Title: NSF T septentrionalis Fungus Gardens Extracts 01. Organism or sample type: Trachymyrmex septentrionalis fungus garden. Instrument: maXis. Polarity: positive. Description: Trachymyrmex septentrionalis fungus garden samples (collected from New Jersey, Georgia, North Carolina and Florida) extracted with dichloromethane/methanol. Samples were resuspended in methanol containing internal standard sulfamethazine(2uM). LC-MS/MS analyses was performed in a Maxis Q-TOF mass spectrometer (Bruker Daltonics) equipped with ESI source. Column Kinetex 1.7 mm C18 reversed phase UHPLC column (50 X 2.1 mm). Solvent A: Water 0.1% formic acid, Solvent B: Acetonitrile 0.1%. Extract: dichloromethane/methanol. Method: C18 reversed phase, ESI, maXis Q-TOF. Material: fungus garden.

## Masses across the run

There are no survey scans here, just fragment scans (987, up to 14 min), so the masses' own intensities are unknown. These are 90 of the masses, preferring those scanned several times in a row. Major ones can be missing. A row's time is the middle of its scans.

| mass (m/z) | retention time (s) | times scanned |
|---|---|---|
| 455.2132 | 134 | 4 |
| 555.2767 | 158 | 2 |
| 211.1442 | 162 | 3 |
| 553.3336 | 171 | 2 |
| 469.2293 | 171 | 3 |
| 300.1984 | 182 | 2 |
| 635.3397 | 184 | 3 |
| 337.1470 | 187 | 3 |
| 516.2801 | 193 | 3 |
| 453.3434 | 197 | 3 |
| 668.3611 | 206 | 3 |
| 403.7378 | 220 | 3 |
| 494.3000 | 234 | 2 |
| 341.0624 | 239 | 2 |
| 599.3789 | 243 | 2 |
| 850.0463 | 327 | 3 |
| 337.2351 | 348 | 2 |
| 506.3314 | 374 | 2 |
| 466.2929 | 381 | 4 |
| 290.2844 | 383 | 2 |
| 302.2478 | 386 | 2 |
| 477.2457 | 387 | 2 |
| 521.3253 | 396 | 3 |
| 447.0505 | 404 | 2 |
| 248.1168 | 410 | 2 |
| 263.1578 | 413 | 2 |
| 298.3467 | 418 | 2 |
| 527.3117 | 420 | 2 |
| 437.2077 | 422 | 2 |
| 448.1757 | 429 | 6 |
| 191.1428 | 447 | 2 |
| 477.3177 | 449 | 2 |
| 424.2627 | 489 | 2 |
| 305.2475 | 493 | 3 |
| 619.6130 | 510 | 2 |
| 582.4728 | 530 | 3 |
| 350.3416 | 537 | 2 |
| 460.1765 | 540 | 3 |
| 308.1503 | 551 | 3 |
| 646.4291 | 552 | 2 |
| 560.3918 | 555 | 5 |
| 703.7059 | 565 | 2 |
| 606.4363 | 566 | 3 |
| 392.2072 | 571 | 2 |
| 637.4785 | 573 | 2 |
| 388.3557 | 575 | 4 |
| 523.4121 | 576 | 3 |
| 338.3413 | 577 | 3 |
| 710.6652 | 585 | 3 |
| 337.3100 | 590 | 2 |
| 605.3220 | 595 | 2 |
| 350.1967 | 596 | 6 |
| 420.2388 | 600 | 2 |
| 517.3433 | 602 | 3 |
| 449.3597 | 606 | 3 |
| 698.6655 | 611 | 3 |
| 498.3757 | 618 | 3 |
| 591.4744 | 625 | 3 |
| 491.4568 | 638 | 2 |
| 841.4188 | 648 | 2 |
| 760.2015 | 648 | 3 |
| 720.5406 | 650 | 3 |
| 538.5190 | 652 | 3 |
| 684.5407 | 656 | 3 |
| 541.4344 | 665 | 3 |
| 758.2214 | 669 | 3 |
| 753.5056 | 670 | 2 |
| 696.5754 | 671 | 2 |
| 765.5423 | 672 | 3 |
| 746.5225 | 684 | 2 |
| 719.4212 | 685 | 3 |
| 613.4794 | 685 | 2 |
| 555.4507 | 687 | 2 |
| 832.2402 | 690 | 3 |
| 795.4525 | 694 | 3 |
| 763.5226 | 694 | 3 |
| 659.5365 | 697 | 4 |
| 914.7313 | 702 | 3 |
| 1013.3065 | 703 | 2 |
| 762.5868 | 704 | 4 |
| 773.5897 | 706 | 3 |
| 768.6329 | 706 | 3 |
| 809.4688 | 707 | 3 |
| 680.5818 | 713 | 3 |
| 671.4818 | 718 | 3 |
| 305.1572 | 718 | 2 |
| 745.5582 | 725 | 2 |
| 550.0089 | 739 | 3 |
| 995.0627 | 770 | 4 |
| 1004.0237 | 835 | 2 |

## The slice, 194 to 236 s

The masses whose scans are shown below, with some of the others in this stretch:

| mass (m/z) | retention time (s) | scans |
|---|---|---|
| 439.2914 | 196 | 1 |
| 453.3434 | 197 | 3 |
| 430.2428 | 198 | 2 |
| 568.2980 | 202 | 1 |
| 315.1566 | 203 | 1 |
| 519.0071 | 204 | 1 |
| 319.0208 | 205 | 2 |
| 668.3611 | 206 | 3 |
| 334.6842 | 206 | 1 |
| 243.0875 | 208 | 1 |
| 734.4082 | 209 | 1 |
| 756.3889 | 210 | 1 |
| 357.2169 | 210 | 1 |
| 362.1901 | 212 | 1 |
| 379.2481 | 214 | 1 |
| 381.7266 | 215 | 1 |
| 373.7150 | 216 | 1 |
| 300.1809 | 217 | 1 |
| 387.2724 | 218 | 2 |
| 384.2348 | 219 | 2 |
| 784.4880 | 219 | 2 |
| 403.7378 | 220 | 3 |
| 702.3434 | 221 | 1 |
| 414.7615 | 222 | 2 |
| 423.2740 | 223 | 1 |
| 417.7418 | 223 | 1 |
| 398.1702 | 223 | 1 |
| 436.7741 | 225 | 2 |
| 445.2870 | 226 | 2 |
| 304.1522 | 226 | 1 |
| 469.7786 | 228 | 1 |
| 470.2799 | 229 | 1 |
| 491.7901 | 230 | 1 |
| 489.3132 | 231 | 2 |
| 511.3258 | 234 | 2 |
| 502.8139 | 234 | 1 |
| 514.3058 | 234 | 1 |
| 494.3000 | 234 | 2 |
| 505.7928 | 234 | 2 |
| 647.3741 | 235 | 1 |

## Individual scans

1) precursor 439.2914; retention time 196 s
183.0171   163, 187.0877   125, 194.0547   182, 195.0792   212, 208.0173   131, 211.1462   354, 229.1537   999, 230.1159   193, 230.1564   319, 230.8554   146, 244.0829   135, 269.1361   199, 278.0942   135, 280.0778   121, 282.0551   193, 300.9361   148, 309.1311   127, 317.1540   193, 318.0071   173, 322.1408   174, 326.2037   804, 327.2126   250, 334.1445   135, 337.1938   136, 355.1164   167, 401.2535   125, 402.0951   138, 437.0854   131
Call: Ion formula probably C22H39N4O5+. Some main peaks are unassigned, so the spectrum may be mixed.

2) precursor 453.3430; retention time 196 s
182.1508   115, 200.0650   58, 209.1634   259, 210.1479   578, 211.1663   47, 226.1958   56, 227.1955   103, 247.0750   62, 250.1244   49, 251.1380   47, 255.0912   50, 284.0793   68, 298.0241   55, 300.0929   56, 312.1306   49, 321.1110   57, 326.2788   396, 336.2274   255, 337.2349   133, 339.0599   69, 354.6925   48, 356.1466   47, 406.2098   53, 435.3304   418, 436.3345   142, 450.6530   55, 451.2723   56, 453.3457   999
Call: Ion formula C24H45N4O4+; adduct and structure open. This scan alone may not settle the call.
Fragment ions:
  453.3457 C24H45N4O4+ precursor
  337.2349 C18H31N3O3+•
  336.2274 C18H30N3O3+
  326.2788 C18H36N3O2+
  251.1380 C13H19N2O3+
  210.1479 C12H20NO2+

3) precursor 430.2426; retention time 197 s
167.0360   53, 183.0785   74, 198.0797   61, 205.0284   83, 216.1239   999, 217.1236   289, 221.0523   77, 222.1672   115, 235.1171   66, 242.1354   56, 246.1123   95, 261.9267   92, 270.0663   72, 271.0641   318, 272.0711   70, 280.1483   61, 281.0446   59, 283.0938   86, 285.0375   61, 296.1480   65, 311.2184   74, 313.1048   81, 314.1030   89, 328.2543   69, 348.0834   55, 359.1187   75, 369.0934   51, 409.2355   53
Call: Ion formula probably C21H36NO8+.

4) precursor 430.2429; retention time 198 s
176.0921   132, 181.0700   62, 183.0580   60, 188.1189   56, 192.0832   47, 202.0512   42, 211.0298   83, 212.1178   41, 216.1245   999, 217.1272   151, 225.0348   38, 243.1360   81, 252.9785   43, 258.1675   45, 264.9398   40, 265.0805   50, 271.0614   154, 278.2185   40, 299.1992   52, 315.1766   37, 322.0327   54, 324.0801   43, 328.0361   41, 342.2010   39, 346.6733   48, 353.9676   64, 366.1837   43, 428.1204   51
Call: Ion formula probably C21H36NO8+. This scan alone may not settle the call.

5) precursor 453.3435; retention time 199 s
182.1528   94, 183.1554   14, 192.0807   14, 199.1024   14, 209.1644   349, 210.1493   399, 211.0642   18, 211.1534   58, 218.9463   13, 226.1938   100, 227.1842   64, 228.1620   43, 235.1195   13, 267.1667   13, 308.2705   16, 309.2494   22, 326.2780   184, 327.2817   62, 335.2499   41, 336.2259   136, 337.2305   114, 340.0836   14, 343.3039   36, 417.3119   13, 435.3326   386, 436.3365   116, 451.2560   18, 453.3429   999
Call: Ion formula C24H45N4O4+; adduct and structure open. This scan alone may not settle the call.
Fragment ions:
  453.3429 C24H45N4O4+ precursor
  435.3326 C24H43N4O3+
  309.2494 C13H33N4O4+
  228.1620 C15H20N2+•
  210.1493 C12H20NO2+
  209.1644 C12H21N2O+

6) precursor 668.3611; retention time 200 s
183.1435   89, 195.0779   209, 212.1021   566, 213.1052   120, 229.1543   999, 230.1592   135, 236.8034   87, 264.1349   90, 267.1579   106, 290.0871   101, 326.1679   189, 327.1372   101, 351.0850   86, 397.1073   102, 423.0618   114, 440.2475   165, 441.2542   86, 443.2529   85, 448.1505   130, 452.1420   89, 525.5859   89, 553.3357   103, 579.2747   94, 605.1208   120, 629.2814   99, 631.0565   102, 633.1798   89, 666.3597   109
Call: C30H50N7O10+; most likely C30H49N7O10 as [M+H]+. No structure assigned. Likely class: Peptidomimetics. This scan alone may not settle the call.
Fragment ions:
  579.2747 C26H39N6O9+
  553.3357 C26H45N6O7+
  452.1420 C18H22N5O9+
  443.2529 C25H35N2O5+
  327.1372 C23H19O2+
  267.1579 C15H23O4+
  264.1349 C13H18N3O3+
  229.1543 C11H21N2O3+
  212.1021 C9H14N3O3+
  195.0779 C12H9N3+•

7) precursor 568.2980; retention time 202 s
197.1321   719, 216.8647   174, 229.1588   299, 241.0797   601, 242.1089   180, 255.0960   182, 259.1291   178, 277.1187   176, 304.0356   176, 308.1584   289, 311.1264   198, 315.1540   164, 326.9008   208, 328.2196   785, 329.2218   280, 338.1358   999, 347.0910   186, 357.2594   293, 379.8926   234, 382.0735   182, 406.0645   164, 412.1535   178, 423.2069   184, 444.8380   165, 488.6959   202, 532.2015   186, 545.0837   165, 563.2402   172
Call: Ion formula probably C26H42N5O9+.
Fragment ions:
  423.2069 C16H31N4O9+
  382.0735 C14H14N4O9+•
  328.2196 C11H30N5O6+
  315.1540 C14H23N2O6+
  277.1187 C14H17N2O4+
  259.1291 C11H19N2O5+
  255.0960 C9H13N5O4+•
  242.1089 C5H16N5O6+
  229.1588 C16H21O+
  197.1321 C15H17+

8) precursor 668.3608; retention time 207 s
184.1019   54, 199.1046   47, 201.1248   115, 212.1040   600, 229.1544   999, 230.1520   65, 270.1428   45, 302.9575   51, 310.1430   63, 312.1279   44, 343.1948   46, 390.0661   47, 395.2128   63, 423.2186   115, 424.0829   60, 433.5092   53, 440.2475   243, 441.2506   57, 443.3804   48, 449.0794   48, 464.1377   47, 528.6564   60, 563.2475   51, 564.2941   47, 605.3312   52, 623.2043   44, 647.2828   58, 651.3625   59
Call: C30H50N7O10+; most likely C30H49N7O10 as [M+H]+. No structure assigned. This scan alone may not settle the call.
Fragment ions:
  605.3312 C29H45N6O8+
  564.2941 C29H38N7O5+
  423.2186 C15H31N6O8+
  395.2128 C15H31N4O8+
  312.1279 C11H22NO9+
  310.1430 C19H20NO3+
  229.1544 C11H21N2O3+
  212.1040 C11H16O4+•

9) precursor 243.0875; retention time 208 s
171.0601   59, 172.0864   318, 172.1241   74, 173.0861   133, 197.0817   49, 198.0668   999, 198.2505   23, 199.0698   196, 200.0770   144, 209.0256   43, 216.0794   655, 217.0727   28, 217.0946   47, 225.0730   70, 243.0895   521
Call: Precursor loses CH3NO to 198.0668.

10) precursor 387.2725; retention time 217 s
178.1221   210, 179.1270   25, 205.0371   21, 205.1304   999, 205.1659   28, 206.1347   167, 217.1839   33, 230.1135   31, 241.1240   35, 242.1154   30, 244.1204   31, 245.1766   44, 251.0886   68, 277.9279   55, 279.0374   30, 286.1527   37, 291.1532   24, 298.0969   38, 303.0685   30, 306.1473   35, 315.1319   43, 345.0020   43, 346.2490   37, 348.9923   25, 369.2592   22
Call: Ion formula probably C20H36N4NaO2+. This scan alone may not settle the call.
Fragment ions:
  245.1766 C14H21N4+
  205.1304 C10H18N2NaO+
  178.1221 C11H16NO+

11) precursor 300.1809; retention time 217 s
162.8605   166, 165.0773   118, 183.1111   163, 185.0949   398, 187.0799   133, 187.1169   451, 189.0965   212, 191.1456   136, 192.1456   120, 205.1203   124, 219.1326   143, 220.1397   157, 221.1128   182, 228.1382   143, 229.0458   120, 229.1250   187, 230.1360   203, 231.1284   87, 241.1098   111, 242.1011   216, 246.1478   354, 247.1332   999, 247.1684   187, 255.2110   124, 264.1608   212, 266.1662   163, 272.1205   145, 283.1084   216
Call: Ion formula C15H26NO5+; adduct and structure open. Some main peaks are unassigned, so the spectrum may be mixed.

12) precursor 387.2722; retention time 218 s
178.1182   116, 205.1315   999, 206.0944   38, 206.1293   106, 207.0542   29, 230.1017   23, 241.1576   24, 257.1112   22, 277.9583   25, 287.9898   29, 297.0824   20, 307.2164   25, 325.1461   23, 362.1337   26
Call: Ion formula C20H36N4NaO2+; adduct and structure open.
Fragment ions:
  206.1293 C11H16N3O+
  205.1315 C10H18N2NaO+

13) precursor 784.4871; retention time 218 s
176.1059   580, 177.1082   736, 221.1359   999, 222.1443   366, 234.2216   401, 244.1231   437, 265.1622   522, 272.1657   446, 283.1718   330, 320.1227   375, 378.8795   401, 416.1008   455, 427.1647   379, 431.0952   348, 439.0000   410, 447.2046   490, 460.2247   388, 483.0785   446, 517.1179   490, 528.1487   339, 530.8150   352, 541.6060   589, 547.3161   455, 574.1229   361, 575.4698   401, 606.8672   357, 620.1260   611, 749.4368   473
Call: Ion formula probably C34H74NO18+. This scan alone may not settle the call.

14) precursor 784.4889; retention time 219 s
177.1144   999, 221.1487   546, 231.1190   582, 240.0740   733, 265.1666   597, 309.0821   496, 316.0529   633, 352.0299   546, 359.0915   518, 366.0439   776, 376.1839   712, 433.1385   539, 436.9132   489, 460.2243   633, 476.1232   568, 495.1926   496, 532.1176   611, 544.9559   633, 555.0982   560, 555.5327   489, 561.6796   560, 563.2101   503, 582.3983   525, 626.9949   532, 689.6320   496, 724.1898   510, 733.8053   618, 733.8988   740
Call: Ion formula probably C34H74NO18+. This scan alone may not settle the call. Some main peaks are unassigned, so the spectrum may be mixed.

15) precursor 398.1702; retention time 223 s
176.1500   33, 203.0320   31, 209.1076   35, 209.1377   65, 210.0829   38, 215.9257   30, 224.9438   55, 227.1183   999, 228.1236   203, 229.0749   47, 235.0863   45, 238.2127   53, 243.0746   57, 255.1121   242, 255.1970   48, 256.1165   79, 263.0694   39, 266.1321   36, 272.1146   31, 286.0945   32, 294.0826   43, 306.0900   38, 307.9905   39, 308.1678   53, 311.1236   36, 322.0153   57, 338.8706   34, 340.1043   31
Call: Ion formula probably C21H24N3O5+.
Fragment ions:
  255.1121 C15H15N2O2+
  235.0863 C15H11N2O+
  227.1183 C14H15N2O+

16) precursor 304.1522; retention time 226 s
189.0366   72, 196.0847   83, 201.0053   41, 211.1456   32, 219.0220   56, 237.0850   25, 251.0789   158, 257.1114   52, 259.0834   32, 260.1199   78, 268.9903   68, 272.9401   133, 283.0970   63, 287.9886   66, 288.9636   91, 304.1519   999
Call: Ion formula C15H23NNaO4+; adduct and structure open. This ion alone may not settle the call.

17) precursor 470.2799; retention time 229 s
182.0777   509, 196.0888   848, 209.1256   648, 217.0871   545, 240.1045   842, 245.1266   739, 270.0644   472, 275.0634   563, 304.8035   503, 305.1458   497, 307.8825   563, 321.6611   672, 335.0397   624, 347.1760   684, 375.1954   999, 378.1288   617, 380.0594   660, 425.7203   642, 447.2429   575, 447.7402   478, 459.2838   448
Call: Ion formula probably C30H36N3O2+. This scan alone may not settle the call.

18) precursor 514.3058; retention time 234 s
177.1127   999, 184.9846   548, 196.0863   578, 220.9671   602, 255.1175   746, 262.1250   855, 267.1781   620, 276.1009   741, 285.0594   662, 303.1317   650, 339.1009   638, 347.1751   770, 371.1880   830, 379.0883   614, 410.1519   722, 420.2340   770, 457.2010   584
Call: Ion formula probably C32H40N3O3+. This scan alone may not settle the call.

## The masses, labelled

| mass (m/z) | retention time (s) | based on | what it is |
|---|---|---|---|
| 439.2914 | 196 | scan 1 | tentatively C22H39N4O5+ (the spectrum may be mixed) |
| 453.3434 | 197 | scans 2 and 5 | probably C24H45N4O4+ |
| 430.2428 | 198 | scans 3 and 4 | tentatively C21H36NO8+ |
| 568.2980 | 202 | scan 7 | tentatively C26H42N5O9+ |
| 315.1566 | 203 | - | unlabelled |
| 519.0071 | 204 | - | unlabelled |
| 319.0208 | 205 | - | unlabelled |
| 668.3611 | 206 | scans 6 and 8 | probably C30H49N7O10 [M+H]+ |
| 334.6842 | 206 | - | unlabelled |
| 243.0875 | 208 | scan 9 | unlabelled |
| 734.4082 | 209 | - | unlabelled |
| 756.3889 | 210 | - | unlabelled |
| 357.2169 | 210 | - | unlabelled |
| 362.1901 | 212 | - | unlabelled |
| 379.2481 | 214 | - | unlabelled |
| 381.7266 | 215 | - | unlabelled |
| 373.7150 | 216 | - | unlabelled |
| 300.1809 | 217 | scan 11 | probably C15H26NO5+ (the spectrum may be mixed) |
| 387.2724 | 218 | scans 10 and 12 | tentatively C20H36N4NaO2+ |
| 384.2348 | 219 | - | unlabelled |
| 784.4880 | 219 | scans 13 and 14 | tentatively C34H74NO18+ |
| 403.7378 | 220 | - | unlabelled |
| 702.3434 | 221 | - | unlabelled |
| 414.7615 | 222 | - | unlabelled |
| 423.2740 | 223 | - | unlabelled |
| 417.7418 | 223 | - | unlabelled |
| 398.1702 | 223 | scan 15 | tentatively C21H24N3O5+ |
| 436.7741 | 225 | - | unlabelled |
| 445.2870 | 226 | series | likely a PEG-type polymer or detergent, one of a series 44.026 Da apart in neutral mass |
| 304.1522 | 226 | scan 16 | probably C15H23NNaO4+ |
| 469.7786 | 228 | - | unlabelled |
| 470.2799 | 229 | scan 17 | tentatively C30H36N3O2+ |
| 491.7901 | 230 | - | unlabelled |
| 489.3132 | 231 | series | likely a PEG-type polymer or detergent, one of a series 44.026 Da apart in neutral mass |
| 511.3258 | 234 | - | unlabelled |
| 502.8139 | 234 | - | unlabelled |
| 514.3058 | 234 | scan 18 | tentatively C32H40N3O3+ |
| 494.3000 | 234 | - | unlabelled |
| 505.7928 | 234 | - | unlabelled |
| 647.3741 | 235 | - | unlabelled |